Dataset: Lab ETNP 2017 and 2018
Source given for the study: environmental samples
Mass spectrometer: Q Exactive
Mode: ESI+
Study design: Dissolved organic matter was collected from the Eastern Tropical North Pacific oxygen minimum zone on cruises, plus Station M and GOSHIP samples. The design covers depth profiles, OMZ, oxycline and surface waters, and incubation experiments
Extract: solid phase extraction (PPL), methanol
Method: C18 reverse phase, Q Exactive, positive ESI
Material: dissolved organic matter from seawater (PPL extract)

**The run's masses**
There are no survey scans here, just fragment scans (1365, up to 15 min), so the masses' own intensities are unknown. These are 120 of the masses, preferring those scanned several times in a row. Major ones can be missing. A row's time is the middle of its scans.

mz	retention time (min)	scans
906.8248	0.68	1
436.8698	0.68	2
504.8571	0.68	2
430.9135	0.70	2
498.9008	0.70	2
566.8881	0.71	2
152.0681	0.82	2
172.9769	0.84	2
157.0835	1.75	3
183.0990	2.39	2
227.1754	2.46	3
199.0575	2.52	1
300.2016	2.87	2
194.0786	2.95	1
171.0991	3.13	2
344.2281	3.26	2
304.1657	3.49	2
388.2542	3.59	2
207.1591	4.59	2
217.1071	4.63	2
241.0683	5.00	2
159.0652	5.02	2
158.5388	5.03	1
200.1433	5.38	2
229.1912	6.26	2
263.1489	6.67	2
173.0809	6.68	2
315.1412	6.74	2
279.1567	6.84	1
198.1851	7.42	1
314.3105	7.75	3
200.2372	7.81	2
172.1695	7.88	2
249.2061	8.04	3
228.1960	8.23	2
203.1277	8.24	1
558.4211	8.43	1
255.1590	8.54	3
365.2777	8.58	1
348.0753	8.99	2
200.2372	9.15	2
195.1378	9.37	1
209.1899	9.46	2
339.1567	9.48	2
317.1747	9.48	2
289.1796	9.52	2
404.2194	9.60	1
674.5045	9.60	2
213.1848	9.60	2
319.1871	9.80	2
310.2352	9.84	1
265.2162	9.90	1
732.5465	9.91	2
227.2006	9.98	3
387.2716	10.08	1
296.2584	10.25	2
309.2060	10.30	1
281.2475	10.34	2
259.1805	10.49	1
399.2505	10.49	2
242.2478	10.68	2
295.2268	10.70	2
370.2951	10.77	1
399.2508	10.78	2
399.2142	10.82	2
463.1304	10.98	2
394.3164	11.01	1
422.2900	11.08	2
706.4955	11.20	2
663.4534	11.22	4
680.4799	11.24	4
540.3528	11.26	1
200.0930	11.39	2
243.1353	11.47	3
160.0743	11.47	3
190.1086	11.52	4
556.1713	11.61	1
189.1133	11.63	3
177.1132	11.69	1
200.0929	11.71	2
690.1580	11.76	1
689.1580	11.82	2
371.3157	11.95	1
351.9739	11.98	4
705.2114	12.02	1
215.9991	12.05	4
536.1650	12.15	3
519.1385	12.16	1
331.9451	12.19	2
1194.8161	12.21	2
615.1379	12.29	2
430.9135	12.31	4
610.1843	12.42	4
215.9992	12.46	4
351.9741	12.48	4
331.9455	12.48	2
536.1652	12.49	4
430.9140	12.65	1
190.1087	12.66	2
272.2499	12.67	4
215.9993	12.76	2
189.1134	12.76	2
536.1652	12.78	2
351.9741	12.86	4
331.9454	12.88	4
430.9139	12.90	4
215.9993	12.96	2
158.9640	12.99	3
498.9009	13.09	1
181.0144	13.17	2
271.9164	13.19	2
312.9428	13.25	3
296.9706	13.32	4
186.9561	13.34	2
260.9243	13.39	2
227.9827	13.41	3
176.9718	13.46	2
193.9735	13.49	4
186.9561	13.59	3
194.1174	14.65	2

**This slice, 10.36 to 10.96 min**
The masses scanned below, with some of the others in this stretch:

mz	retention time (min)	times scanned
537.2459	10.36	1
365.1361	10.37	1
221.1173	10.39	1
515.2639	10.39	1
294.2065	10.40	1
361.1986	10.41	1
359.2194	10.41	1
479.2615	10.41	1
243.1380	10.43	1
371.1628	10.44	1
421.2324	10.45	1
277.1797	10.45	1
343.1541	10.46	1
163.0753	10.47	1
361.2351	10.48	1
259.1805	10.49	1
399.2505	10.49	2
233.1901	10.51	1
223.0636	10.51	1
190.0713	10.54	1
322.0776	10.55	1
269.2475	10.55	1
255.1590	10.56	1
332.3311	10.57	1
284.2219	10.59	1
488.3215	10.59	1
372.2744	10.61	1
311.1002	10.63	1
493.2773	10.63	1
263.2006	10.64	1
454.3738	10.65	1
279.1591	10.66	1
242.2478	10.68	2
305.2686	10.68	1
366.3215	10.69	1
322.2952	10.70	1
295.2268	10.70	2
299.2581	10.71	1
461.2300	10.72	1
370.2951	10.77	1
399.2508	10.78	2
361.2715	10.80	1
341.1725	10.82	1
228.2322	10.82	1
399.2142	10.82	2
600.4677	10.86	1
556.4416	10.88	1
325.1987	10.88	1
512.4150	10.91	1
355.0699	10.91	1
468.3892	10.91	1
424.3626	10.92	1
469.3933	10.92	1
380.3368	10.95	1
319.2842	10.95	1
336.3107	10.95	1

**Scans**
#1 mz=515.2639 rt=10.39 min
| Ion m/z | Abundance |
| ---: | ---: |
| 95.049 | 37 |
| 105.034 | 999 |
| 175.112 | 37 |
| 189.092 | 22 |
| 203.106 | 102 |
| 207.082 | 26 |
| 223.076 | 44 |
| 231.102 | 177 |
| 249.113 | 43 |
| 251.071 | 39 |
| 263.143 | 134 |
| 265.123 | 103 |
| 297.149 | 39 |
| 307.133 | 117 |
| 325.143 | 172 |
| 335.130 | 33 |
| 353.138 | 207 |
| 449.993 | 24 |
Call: Tentative composition C29H39O8+. (p = 0.55).
Peak assignments:
  m/z 353.138 C21H21O5+
  m/z 325.143 C20H21O4+
  m/z 307.133 C20H19O3+
  m/z 265.123 C18H17O2+
  m/z 263.143 C19H19O+
  m/z 249.113 C14H17O4+
  m/z 231.102 C14H15O3+
  m/z 223.076 C15H11O2+
  m/z 203.106 C13H15O2+
  m/z 105.034 C7H5O+

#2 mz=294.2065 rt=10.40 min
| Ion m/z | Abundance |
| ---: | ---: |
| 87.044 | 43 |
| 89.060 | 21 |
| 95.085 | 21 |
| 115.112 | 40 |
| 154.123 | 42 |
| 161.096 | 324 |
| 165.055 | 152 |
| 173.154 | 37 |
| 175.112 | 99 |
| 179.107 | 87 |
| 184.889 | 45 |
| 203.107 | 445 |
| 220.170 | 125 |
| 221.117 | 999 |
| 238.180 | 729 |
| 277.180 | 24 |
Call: Composition C17H28NO3+; not identified further. A better scan would help confirm this. (p = 0.97).
Peak assignments:
  m/z 238.180 C14H24NO2+
  m/z 221.117 C13H17O3+
  m/z 220.170 C14H22NO+
  m/z 179.107 C11H15O2+
  m/z 175.112 C12H15O+
  m/z 165.055 C9H9O3+
  m/z 161.096 C11H13O+
  m/z 154.123 C9H16NO+
  m/z 115.112 C7H15O+
  m/z 87.044 C4H7O2+

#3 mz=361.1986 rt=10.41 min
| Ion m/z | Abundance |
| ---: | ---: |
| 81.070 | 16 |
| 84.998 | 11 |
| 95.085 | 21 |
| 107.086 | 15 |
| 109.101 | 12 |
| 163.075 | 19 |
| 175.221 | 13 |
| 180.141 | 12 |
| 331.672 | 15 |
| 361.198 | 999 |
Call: Tentative composition C19H30NaO5+. A better scan would help confirm this. (p = 0.72).
Peak assignments:
  m/z 361.198 C19H30NaO5+ (precursor)
  m/z 163.075 C10H11O2+
  m/z 109.101 C8H13+
  m/z 107.086 C8H11+
  m/z 95.085 C7H11+
  m/z 81.070 C6H9+

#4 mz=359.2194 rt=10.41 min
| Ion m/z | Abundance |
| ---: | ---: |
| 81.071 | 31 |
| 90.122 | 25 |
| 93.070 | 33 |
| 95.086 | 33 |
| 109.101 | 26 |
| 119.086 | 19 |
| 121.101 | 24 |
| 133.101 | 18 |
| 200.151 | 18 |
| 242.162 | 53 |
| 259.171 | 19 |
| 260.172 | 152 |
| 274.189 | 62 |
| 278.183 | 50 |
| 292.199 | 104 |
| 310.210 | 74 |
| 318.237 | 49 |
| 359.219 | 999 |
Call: Fragments with one fitting formula: 133.101 C10H13+, 119.086 C9H11+, 109.101 C8H13+, 95.086 C7H11+, 93.070 C7H9+.

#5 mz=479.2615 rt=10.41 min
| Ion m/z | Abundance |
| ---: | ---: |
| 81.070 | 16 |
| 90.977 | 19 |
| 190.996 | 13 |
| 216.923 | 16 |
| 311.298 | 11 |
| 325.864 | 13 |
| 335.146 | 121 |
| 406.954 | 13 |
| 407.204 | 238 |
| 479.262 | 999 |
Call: Tentative composition C24H40NaO8+. (p = 0.86).
Peak assignments:
  m/z 479.262 C24H40NaO8+ (precursor)
  m/z 407.204 C20H32NaO7+
  m/z 335.146 C16H24NaO6+
  m/z 81.070 C6H9+

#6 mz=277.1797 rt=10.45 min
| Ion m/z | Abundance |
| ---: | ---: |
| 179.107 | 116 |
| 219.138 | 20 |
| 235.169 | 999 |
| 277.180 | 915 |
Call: Likely formula C17H24O3 ([M+H]+, ion C17H25O3+). (p = 0.74).
Peak assignments:
  m/z 277.180 C17H25O3+ (precursor)
  m/z 235.169 C15H23O2+
  m/z 179.107 C11H15O2+
Possible structures for C17H24O3 [M+H]+ (probability):
  (3,6-ditert-butyl-2-formylphenyl) acetate, CC(=O)Oc1c(C(C)(C)C)ccc(C(C)(C)C)c1C=O: 0.09
  (2,6-ditert-butyl-4-formylphenyl) acetate, CC(=O)Oc1c(C(C)(C)C)cc(C=O)cc1C(C)(C)C: 0.04
  CC(=O)OC=C1C=C(C(C)(C)C)C(=O)C(C(C)(C)C)=C1: 0.03
  none of these: 0.84

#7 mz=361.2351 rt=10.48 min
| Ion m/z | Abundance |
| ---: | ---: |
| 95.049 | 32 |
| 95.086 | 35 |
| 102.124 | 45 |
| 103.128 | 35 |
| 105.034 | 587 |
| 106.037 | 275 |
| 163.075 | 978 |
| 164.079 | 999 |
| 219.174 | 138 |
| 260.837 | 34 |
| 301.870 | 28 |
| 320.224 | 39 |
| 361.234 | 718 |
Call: Tentative composition C20H34NaO4+. (p = 0.73).
Peak assignments:
  m/z 361.234 C20H34NaO4+ (precursor)
  m/z 219.174 C15H23O+
  m/z 163.075 C10H11O2+
  m/z 105.034 C7H5O+

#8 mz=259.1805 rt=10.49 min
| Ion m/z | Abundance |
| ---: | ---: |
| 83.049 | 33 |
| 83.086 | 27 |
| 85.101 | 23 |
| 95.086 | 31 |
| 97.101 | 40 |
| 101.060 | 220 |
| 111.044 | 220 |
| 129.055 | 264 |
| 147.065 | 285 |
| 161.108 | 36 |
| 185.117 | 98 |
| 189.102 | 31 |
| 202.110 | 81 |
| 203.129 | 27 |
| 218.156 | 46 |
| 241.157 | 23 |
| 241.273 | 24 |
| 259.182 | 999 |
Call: Composition C16H23N2O+; not identified further. A better scan would help confirm this.

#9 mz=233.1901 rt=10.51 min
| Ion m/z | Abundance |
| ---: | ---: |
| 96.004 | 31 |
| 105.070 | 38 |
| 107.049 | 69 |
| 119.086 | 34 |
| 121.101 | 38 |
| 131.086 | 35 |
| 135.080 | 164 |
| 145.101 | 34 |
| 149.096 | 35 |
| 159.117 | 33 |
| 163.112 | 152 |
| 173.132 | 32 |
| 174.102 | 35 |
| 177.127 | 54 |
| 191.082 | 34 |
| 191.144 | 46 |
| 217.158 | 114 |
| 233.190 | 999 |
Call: Composition C16H25O+; not identified further. A better scan would help confirm this. (p = 0.95).
Peak assignments:
  m/z 233.190 C16H25O+ (precursor)
  m/z 217.158 C15H21O+
  m/z 191.144 C13H19O+
  m/z 177.127 C12H17O+
  m/z 173.132 C13H17+
  m/z 163.112 C11H15O+
  m/z 159.117 C12H15+
  m/z 149.096 C10H13O+
  m/z 145.101 C11H13+
  m/z 135.080 C9H11O+
  m/z 131.086 C10H11+
  m/z 121.101 C9H13+
  m/z 119.086 C9H11+
  m/z 107.049 C7H7O+
  m/z 105.070 C8H9+

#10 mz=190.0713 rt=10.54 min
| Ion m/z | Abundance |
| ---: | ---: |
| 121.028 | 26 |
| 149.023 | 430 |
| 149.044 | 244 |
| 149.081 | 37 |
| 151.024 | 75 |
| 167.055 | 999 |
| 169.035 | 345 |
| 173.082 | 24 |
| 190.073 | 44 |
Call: Likely siloxane background ion. (p = 0.95)

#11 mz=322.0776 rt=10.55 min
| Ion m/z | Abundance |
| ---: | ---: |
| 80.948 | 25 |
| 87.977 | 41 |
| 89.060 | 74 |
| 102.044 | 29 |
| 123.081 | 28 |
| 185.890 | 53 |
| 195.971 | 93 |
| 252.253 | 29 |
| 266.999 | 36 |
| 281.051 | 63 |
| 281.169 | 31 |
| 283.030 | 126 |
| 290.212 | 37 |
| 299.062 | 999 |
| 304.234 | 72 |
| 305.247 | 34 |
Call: Likely siloxane background ion. (p = 0.95)

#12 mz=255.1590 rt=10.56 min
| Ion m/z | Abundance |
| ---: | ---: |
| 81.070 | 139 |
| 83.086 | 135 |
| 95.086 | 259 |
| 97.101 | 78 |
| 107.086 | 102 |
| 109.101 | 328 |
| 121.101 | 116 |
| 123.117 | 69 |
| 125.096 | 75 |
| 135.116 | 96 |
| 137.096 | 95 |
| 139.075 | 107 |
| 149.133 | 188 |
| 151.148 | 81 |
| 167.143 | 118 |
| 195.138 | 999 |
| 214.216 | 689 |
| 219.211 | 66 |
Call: Likely formula C14H22O4 ([M+H]+, ion C14H23O4+). (p = 0.85).
Peak assignments:
  m/z 195.138 C12H19O2+
  m/z 167.143 C11H19O+
  m/z 151.148 C11H19+
  m/z 149.133 C11H17+
  m/z 139.075 C8H11O2+
  m/z 137.096 C9H13O+
  m/z 135.116 C10H15+
  m/z 125.096 C8H13O+
  m/z 123.117 C9H15+
  m/z 121.101 C9H13+
  m/z 109.101 C8H13+
  m/z 107.086 C8H11+
  m/z 97.101 C7H13+
  m/z 95.086 C7H11+
  m/z 83.086 C6H11+
  m/z 81.070 C6H9+

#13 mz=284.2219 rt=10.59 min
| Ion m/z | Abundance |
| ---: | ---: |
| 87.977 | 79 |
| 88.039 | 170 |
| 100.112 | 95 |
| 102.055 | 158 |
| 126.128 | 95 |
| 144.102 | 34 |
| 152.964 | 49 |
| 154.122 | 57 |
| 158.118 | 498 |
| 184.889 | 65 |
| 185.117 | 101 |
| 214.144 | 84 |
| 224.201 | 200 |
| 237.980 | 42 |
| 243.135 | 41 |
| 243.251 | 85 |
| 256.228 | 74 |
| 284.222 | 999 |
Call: Likely formula C16H29NO3 ([M+H]+, ion C16H30NO3+). (p = 0.73).
Peak assignments:
  m/z 284.222 C16H30NO3+ (precursor)
  m/z 224.201 C14H26NO+
  m/z 214.144 C11H20NO3+
  m/z 185.117 C10H17O3+
  m/z 158.118 C8H16NO2+
  m/z 154.122 C9H16NO+
  m/z 144.102 C7H14NO2+
  m/z 126.128 C8H16N+
  m/z 102.055 C4H8NO2+
  m/z 100.112 C6H14N+
  m/z 88.039 C3H6NO2+

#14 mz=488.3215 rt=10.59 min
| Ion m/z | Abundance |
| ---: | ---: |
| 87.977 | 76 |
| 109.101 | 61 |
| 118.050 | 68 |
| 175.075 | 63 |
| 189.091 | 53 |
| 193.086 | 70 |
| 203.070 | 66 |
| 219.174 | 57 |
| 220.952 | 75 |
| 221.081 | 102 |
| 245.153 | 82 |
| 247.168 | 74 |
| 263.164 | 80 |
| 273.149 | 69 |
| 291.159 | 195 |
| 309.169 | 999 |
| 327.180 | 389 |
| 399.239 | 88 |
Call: Tentative composition C25H46NO8+. This ion alone may not settle the call. Some main peaks are unassigned, so the spectrum may be mixed.

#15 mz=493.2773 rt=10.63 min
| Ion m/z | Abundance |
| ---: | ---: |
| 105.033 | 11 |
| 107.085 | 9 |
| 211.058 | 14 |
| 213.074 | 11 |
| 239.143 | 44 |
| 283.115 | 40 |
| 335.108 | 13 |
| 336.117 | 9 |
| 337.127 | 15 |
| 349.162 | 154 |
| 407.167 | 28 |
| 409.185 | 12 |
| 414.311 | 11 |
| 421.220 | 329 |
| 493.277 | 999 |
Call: Tentative composition C25H42NaO8+. (p = 0.78).
Peak assignments:
  m/z 493.277 C25H42NaO8+ (precursor)
  m/z 421.220 C21H34NaO7+
  m/z 407.167 C19H28NaO8+
  m/z 349.162 C17H26NaO6+
  m/z 283.115 C12H20NaO6+
  m/z 239.143 C17H19O+
  m/z 211.058 C8H12NaO5+

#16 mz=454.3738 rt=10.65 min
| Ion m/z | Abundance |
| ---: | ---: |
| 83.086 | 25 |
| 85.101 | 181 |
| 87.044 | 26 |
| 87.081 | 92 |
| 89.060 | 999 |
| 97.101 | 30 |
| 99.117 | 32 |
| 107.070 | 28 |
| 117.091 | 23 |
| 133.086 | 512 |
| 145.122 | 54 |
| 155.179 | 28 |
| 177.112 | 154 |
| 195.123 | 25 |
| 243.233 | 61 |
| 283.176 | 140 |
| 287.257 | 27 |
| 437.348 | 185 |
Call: [M+NH4]+ of C23H48O7; a weak lead is CCCCCCCCCCCOCCOCCOCCOCCOCCOCCO or something close to it. (p = 0.66). Class: Organooxygen compounds.
Peak assignments:
  m/z 437.348 C23H49O7+
  m/z 283.176 C12H27O7+
  m/z 243.233 C15H31O2+
  m/z 177.112 C8H17O4+
  m/z 145.122 C8H17O2+
  m/z 133.086 C6H13O3+
  m/z 89.060 C4H9O2+
  m/z 87.081 C5H11O+
  m/z 85.101 C6H13+

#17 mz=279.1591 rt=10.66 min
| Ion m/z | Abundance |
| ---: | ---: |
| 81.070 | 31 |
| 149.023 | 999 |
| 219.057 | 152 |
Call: [M+H]+ of C16H22O4; probably Dibutyl phthalate, CCCCOC(=O)c1ccccc1C(=O)OCCCC or a near isomer. (p = 0.80).
Peak assignments:
  m/z 149.023 C8H5O3+

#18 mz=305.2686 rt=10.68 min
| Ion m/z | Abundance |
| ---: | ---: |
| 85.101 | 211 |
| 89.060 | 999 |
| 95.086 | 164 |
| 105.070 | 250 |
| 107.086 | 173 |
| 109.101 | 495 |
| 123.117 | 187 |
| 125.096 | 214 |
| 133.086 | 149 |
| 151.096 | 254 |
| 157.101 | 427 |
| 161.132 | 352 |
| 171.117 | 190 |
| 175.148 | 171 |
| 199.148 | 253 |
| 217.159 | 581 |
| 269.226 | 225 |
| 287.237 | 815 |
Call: [M+H]+ of C17H36O4; a weak lead is 2-[2-(2-undecoxyethoxy)ethoxy]ethanol, CCCCCCCCCCCOCCOCCOCCO or something close to it. (p = 0.57). Class: Organooxygen compounds.
Peak assignments:
  m/z 161.132 C12H17+
  m/z 151.096 C6H15O4+
  m/z 125.096 C8H13O+
  m/z 123.117 C9H15+
  m/z 109.101 C8H13+
  m/z 107.086 C8H11+
  m/z 105.070 C8H9+
  m/z 95.086 C7H11+
  m/z 85.101 C6H13+

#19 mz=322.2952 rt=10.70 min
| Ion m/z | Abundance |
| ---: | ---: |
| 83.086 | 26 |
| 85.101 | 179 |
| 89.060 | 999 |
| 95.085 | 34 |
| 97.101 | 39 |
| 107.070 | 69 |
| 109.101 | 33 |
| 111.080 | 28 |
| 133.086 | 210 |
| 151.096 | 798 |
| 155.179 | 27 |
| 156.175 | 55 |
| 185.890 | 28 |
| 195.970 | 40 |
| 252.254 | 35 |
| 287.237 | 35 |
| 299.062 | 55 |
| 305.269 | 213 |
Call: Appears at about the same time as scan 18, and the two masses fit one molecule, C17H36O4, as [M+H]+ there and [M+NH4]+ here. [M+NH4]+ of C17H36O4; a weak lead is 2-[2-(2-undecoxyethoxy)ethoxy]ethanol, CCCCCCCCCCCOCCOCCOCCO or something close to it. (p = 0.68). Class: Organooxygen compounds.
Peak assignments:
  m/z 305.269 C17H37O4+
  m/z 156.175 C10H22N+
  m/z 151.096 C6H15O4+
  m/z 107.070 C4H11O3+
  m/z 85.101 C6H13+

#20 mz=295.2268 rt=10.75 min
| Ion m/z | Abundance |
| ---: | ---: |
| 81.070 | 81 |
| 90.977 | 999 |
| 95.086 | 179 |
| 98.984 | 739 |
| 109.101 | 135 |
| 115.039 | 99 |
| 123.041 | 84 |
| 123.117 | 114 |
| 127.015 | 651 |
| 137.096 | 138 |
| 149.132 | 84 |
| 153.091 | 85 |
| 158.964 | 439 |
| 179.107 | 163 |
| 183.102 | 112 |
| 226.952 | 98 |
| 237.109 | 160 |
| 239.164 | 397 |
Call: Tentative composition C18H31O3+. Some main peaks are unassigned, so the spectrum may be mixed.

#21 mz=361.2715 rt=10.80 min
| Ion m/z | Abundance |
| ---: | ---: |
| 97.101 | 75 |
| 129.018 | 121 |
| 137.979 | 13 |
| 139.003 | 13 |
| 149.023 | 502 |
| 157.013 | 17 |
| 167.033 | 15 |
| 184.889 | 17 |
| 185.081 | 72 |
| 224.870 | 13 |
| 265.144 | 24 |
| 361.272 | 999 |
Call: Composition C21H38NaO3+; not identified further. This ion alone may not settle the call.

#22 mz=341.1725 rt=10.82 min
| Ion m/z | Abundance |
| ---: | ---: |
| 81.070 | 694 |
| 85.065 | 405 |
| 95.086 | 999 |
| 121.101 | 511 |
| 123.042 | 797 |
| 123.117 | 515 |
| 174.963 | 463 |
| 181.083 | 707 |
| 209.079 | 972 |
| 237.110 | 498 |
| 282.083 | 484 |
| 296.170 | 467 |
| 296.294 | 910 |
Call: Tentative composition C19H26NaO4+. (p = 0.66).
Peak assignments:
  m/z 237.110 C11H18NaO4+
  m/z 209.079 C9H14NaO4+
  m/z 123.117 C9H15+
  m/z 123.042 C5H8NaO2+
  m/z 121.101 C9H13+
  m/z 95.086 C7H11+
  m/z 85.065 C5H9O+
  m/z 81.070 C6H9+

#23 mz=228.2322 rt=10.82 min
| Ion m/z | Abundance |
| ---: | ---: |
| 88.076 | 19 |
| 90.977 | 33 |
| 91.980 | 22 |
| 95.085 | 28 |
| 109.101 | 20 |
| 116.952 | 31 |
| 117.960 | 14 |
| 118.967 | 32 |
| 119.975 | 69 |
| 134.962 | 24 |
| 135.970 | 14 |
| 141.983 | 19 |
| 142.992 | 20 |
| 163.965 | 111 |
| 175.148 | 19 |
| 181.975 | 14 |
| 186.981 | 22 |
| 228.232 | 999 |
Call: Likely inorganic or metal-containing ion. (p = 0.80)

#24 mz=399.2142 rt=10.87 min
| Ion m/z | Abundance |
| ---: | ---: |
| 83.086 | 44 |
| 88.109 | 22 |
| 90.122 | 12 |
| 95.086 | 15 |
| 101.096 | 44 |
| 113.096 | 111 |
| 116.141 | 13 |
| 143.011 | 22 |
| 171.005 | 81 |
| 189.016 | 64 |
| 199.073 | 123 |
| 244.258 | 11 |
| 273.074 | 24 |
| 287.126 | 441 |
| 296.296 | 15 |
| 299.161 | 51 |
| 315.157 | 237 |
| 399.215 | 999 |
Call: Tentative composition C22H32NaO5+. A better scan would help confirm this. (p = 0.70).
Peak assignments:
  m/z 399.215 C22H32NaO5+ (precursor)
  m/z 315.157 C17H24NaO4+
  m/z 287.126 C15H20NaO4+
  m/z 273.074 C13H14NaO5+
  m/z 199.073 C11H12NaO2+
  m/z 189.016 C8H6NaO4+
  m/z 143.011 C7H4NaO2+
  m/z 113.096 C7H13O+
  m/z 101.096 C6H13O+
  m/z 83.086 C6H11+

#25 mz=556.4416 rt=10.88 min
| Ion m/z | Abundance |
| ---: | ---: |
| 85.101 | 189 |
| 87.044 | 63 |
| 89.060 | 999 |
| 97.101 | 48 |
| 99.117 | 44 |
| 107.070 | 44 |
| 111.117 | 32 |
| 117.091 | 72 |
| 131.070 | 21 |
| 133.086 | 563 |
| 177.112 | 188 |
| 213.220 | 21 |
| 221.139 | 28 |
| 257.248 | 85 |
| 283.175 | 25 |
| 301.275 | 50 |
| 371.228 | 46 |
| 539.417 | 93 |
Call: [M+NH4]+ of C28H58O9; a weak lead is Octaethylene glycol monododecyl ether, CCCCCCCCCCCCOCCOCCOCCOCCOCCOCCOCCOCCO or something close to it. (p = 0.58). Class: Organooxygen compounds.
Peak assignments:
  m/z 539.417 C28H59O9+
  m/z 371.228 C16H35O9+
  m/z 257.248 C16H33O2+
  m/z 177.112 C8H17O4+
  m/z 133.086 C6H13O3+
  m/z 117.091 C6H13O2+
  m/z 107.070 C4H11O3+
  m/z 99.117 C7H15+
  m/z 97.101 C7H13+
  m/z 89.060 C4H9O2+
  m/z 87.044 C4H7O2+
  m/z 85.101 C6H13+

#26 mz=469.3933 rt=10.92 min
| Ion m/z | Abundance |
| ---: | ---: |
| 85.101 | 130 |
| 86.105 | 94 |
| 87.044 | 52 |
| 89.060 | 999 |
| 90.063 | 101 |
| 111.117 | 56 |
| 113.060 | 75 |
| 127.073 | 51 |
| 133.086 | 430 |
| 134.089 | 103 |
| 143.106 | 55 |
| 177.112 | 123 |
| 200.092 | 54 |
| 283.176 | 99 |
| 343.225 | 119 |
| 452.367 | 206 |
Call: Likely formula C24H50O7 ([M+NH4]+, ion C24H54NO7+). The selected precursor is its M+1 isotope peak. (p = 0.92)

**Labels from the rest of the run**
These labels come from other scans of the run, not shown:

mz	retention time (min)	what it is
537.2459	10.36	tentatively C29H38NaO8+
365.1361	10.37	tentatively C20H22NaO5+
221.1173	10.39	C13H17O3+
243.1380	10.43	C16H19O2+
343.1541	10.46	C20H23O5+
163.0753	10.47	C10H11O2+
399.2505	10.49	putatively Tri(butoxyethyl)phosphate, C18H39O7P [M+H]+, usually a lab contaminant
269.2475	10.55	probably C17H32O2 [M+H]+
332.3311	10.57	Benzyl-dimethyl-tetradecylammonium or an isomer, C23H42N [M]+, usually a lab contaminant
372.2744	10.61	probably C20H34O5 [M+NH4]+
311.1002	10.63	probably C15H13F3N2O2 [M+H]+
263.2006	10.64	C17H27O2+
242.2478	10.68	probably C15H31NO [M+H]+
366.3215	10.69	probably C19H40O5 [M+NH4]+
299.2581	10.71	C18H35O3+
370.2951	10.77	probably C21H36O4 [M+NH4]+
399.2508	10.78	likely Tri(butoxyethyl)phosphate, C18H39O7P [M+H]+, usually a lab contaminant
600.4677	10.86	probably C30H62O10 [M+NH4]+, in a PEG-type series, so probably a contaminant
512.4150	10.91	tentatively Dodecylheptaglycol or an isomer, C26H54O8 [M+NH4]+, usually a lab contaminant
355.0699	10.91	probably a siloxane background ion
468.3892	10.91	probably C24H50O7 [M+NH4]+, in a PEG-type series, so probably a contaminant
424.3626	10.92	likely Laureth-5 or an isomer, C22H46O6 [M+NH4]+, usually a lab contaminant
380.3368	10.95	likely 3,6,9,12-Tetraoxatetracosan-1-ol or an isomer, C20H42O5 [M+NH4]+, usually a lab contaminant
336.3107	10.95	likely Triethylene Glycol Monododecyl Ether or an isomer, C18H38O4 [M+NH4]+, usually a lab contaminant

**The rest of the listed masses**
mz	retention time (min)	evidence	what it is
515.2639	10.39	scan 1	tentatively C29H39O8+
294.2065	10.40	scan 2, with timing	probably [M+NH4]+ of the molecule that gives 277.1797 (C17H24O3)
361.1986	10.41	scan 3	tentatively C19H30NaO5+
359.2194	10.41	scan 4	no label
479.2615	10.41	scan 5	tentatively C24H40NaO8+
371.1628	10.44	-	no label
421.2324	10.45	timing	probably [M+Na]+ of the molecule that gives 399.2505 (putatively Tri(butoxyethyl)phosphate), usually a lab contaminant
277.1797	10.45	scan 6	probably C17H24O3 [M+H]+
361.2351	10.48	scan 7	tentatively C20H34NaO4+
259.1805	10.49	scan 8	probably C16H23N2O+
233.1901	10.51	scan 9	probably C16H25O+
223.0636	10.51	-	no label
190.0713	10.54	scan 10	probably a siloxane background ion
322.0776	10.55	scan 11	probably a siloxane background ion
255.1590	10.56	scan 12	probably C14H22O4 [M+H]+
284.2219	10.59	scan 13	probably C16H29NO3 [M+H]+
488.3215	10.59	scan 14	tentatively C25H46NO8+ (the spectrum may be mixed)
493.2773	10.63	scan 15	tentatively C25H42NaO8+
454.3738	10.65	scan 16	tentatively CCCCCCCCCCCOCCOCCOCCOCCOCCOCCO or an isomer, C23H48O7 [M+NH4]+, usually a lab contaminant
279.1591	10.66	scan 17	likely Dibutyl phthalate or an isomer, C16H22O4 [M+H]+, usually a lab contaminant
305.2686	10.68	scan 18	tentatively 2-[2-(2-undecoxyethoxy)ethoxy]ethanol or an isomer, C17H36O4 [M+H]+, usually a lab contaminant
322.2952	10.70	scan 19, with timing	probably [M+NH4]+ of the molecule that gives 305.2686 (tentatively 2-[2-(2-undecoxyethoxy)ethoxy]ethanol or an isomer), usually a lab contaminant
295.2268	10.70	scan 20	tentatively C18H31O3+ (the spectrum may be mixed)
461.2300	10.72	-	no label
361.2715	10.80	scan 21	probably C21H38NaO3+
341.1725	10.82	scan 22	tentatively C19H26NaO4+
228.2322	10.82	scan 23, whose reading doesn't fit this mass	no label
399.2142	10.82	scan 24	tentatively C22H32NaO5+
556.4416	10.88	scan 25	tentatively Octaethylene glycol monododecyl ether or an isomer, C28H58O9 [M+NH4]+, usually a lab contaminant
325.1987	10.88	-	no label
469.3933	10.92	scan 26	perhaps an isotope peak of C24H54NO7+
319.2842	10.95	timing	probably [M+H]+ of the molecule that gives 336.3107 (likely Triethylene Glycol Monododecyl Ether or an isomer), usually a lab contaminant

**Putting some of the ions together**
- At 10.45 min, 2 masses probably come from one molecule, C17H24O3: 277.1797 [M+H]+ and 294.2065 [M+NH4]+.
- At 10.49 min, 2 masses probably come from one molecule, putatively Tri(butoxyethyl)phosphate (C18H39O7P), usually a lab contaminant: 399.2505 [M+H]+ and 421.2324 [M+Na]+.
- At 10.68 min, 2 masses probably come from one molecule, tentatively 2-[2-(2-undecoxyethoxy)ethoxy]ethanol or an isomer (C17H36O4), usually a lab contaminant: 305.2686 [M+H]+ and 322.2952 [M+NH4]+.
- At 10.95 min, 2 masses probably come from one molecule, likely Triethylene Glycol Monododecyl Ether or an isomer (C18H38O4), usually a lab contaminant: 336.3107 [M+NH4]+ and 319.2842 [M+H]+.